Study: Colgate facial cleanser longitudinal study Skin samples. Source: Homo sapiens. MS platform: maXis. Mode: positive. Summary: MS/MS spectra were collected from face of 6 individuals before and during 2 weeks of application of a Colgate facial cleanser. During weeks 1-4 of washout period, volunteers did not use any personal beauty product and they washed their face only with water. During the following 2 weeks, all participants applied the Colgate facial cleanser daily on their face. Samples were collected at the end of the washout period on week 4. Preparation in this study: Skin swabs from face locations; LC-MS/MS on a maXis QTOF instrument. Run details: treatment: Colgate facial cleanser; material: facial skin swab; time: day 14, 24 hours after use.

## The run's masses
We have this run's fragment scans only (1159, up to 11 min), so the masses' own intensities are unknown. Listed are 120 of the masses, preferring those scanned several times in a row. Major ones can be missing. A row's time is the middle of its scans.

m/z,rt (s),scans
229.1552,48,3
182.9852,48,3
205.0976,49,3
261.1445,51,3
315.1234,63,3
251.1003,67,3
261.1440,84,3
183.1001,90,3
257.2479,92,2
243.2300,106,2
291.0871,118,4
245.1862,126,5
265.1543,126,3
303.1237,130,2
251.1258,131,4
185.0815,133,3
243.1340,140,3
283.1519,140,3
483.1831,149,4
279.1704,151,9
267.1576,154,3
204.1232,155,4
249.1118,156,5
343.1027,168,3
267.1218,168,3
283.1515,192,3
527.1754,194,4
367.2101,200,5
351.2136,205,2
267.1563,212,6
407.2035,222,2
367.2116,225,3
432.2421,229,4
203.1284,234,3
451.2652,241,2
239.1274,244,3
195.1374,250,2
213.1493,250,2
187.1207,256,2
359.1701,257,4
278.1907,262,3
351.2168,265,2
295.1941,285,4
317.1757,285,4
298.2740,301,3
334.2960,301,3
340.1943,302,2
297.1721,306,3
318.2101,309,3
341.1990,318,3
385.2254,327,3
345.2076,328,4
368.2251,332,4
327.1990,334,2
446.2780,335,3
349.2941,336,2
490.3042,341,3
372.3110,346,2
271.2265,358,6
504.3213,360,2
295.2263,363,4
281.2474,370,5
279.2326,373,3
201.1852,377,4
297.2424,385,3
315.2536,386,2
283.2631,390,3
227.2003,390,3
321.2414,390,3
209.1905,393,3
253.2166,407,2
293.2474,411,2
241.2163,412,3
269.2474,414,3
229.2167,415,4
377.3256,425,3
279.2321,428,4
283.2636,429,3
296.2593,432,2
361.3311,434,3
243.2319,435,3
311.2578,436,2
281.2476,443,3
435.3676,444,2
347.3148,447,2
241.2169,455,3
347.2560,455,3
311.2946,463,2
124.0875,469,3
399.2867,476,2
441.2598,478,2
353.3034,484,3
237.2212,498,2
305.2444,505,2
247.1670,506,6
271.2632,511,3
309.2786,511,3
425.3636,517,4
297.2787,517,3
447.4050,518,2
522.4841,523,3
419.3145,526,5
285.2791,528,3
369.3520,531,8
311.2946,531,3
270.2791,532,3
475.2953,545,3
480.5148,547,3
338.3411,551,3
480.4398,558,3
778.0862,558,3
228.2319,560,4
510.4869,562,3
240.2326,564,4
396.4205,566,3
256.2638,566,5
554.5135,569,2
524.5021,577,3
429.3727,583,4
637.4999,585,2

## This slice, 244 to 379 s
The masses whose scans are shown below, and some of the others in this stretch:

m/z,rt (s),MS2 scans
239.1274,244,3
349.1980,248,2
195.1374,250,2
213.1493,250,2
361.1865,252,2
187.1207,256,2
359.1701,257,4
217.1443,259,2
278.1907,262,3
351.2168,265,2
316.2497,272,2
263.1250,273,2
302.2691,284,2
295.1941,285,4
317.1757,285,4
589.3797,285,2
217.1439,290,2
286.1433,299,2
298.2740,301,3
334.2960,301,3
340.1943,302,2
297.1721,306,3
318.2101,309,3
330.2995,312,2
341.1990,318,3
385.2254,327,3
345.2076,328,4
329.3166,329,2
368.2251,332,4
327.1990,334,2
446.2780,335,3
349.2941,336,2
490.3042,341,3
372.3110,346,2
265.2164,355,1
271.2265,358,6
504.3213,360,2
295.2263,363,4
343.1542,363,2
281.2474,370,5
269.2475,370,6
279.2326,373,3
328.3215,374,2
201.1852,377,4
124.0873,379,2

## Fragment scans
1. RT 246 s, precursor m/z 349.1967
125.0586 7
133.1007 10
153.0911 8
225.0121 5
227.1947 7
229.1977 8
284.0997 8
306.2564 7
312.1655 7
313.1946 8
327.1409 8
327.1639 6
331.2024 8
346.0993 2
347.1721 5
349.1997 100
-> Tentative composition C18H30NaO5+. A better scan would help confirm this.

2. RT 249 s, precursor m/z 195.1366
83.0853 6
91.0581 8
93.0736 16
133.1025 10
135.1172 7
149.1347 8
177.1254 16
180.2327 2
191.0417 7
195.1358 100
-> Mass differences fit H2O to 177.1254. By mass alone: 135.1172 C10H15+, 83.0853 C6H11+.

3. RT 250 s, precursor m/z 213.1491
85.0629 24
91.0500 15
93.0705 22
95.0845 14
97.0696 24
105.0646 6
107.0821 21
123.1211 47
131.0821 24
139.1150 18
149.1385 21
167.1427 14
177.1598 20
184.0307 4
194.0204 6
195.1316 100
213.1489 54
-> Composition C12H21O3+; not identified further. A better scan would help confirm this. Some main peaks are unassigned, so the spectrum may be mixed.

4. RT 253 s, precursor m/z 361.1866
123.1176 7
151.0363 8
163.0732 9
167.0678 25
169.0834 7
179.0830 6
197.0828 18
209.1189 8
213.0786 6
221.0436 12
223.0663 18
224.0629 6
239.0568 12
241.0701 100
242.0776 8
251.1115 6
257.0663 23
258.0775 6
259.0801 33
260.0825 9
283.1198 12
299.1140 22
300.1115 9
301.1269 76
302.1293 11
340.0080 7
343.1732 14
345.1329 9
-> Tentative composition C18H25N4O4+.

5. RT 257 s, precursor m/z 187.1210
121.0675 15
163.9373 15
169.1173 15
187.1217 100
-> Tentative composition C10H16N2Na+. This ion alone may not settle the call.

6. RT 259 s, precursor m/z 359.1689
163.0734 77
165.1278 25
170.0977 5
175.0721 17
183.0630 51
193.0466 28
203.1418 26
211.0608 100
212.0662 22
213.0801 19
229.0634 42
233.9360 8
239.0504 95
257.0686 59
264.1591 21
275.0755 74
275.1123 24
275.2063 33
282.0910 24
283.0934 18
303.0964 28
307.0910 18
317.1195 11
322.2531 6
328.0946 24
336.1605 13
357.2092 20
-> Tentative composition C17H27O8+. Some main peaks are unassigned, so the spectrum may be mixed.

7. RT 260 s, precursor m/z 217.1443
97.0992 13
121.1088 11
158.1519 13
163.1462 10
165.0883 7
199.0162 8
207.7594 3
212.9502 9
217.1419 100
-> Composition C11H21O4+; not identified further. A better scan would help confirm this.

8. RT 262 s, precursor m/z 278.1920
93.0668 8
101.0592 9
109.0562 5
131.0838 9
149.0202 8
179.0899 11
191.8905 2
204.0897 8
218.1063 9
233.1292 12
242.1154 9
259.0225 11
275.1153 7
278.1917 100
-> Composition C20H24N+; not identified further. A better scan would help confirm this.

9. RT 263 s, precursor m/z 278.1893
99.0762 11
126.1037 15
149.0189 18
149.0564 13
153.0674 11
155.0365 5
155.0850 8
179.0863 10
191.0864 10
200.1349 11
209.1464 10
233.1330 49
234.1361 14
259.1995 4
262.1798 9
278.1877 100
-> Composition C20H24N+; not identified further.

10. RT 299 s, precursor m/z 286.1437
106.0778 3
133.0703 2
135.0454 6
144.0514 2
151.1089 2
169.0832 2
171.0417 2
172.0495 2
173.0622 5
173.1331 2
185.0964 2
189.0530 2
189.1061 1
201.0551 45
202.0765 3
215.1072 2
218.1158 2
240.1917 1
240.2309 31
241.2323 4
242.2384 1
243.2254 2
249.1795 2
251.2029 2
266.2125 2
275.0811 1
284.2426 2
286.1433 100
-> Composition C17H20NO3+; not identified further. Estimated probability 1.00. Class: Benzodioxoles.
Assigned peaks:
m/z 173.1331 C13H17+
m/z 185.0964 C13H13O+
m/z 201.0551 C12H9O3+ loss of C5H11N
m/z 218.1158 C13H16NO2+ loss of C4H4O
m/z 286.1433 C17H20NO3+ (precursor)

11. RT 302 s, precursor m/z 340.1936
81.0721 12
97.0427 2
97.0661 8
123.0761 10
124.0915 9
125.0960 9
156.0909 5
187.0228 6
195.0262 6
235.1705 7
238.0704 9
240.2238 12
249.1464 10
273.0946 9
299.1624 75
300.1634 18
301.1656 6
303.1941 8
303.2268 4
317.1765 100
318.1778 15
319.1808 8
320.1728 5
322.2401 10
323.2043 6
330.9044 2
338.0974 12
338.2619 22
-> Tentative composition C16H31NNaO3S+. This ion alone may not settle the call. Some main peaks are unassigned, so the spectrum may be mixed.

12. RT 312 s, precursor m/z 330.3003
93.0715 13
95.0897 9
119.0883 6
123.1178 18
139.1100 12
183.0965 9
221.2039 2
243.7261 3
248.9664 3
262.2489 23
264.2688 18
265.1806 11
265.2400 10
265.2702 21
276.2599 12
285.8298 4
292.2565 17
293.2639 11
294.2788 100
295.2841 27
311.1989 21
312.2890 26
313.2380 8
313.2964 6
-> Composition C19H40NO3+; not identified further. Estimated probability 0.96.
Assigned peaks:
m/z 123.1178 C9H15+
m/z 264.2688 C18H34N+
m/z 294.2788 C19H36NO+ loss of 2 H2O
m/z 312.2890 C19H38NO2+ loss of H2O

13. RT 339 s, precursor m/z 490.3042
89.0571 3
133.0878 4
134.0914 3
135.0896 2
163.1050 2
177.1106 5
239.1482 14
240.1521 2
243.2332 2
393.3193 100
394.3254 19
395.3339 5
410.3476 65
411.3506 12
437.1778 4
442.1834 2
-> C21H48NO9S+; most likely C21H44O9S as [M+NH4]+. No structure assigned. Estimated probability 0.93. Class: Organic sulfuric acids and derivatives.
Ranked candidates for C21H44O9S [M+NH4]+:
CCCCCCCCCCCOCCOCCOCCOCCOCCOS(=O)(=O)O (in silico) (0.17)
none of these (0.83)
Assigned peaks:
m/z 177.1106 C8H17O4+
m/z 239.1482 C10H23O6+
m/z 393.3193 C21H45O6+ loss of H3NO3S

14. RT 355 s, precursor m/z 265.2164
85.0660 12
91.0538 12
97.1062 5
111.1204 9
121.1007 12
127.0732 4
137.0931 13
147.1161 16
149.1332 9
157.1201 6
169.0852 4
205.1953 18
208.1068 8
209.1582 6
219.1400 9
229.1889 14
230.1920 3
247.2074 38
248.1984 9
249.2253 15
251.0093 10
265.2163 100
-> Composition C17H29O2+; not identified further. Estimated probability 0.94.
Assigned peaks:
m/z 85.0660 C5H9O+
m/z 91.0538 C7H7+
m/z 121.1007 C9H13+
m/z 147.1161 C11H15+
m/z 149.1332 C11H17+
m/z 205.1953 C15H25+ loss of C2H4O2
m/z 247.2074 C17H27O+ loss of H2O
m/z 265.2163 C17H29O2+ (precursor)

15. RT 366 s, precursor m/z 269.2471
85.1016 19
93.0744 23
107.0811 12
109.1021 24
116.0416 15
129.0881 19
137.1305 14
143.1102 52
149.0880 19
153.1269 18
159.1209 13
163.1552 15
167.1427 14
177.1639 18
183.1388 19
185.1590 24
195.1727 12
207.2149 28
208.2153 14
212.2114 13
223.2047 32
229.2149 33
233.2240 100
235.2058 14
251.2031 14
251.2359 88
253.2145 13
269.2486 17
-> C17H33O2+; most likely C17H32O2 as [M+H]+. No structure assigned.

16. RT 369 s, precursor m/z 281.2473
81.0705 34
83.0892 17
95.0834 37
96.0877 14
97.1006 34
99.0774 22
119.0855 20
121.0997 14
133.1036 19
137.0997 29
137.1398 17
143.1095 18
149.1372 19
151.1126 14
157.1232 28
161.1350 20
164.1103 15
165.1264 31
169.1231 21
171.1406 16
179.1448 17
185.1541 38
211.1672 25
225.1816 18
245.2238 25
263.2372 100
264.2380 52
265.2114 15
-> Composition C18H33O2+; not identified further.

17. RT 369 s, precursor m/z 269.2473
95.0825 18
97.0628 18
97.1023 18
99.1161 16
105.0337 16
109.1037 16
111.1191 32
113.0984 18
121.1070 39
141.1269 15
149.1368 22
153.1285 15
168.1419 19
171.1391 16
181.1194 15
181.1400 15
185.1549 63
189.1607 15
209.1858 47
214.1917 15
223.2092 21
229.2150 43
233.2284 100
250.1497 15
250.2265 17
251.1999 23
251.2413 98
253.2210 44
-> Composition C17H33O2+; not identified further. Some main peaks are unassigned, so the spectrum may be mixed.

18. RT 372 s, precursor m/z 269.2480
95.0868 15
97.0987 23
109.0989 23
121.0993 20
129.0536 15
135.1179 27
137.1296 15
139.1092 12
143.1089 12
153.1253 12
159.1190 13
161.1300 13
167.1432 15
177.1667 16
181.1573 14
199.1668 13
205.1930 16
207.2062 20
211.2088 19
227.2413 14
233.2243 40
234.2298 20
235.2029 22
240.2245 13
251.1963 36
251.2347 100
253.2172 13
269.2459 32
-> Tentative composition C17H33O2+. Some main peaks are unassigned, so the spectrum may be mixed.

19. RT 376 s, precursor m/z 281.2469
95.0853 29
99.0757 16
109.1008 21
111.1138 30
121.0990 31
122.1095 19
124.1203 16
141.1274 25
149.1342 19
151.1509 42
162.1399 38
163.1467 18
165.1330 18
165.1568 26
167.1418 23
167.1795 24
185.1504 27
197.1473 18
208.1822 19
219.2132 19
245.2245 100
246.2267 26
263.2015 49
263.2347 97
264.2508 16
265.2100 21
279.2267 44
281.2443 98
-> Mass differences fit 2 H2O to 245.2245. By mass alone: 167.1795 C12H23+, 109.1008 C8H13+, 95.0853 C7H11+.

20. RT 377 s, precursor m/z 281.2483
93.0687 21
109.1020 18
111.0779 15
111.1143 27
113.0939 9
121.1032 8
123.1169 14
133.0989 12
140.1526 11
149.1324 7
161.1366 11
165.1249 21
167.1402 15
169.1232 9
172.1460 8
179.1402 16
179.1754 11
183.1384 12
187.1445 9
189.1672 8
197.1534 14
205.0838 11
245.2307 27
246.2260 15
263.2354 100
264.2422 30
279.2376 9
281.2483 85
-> Composition C18H33O2+; not identified further.

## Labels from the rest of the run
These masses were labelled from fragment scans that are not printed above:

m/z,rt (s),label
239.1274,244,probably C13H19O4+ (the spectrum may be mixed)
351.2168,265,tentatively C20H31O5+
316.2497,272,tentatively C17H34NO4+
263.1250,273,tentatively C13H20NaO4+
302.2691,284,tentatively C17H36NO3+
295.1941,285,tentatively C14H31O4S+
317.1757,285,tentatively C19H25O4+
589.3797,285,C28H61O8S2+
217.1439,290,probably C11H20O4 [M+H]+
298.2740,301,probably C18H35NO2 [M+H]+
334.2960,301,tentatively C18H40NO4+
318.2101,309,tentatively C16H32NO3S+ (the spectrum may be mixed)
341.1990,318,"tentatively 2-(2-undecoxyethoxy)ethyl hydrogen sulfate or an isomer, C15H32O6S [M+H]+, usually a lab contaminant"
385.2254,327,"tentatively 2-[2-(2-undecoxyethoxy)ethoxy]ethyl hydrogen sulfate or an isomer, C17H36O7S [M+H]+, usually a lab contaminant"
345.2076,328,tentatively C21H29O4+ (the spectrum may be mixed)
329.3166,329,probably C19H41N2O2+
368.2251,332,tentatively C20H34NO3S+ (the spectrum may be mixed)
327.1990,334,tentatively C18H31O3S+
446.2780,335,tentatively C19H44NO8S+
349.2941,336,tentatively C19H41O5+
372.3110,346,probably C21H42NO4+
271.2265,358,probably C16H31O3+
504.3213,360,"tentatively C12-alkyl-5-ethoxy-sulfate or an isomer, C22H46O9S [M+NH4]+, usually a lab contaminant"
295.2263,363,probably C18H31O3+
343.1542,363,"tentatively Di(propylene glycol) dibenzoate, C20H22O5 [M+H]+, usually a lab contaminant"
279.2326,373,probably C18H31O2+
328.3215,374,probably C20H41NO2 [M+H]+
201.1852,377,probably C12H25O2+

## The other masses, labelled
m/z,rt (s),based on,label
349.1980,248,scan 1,tentatively C18H30NaO5+
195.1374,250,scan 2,not assigned
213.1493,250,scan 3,probably C12H21O3+ (the spectrum may be mixed)
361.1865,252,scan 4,tentatively C18H25N4O4+
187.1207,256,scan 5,tentatively C10H16N2Na+
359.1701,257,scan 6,tentatively C17H27O8+ (the spectrum may be mixed)
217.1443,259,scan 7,probably C11H21O4+
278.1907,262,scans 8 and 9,probably C20H24N+
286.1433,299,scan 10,C17H20NO3+
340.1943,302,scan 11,tentatively C16H31NNaO3S+ (the spectrum may be mixed)
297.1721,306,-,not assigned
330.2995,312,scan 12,C19H40NO3+
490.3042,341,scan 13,probably C21H44O9S [M+NH4]+
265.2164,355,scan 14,C17H29O2+
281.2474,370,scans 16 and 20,probably C18H33O2+
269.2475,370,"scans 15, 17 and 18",probably C17H32O2 [M+H]+
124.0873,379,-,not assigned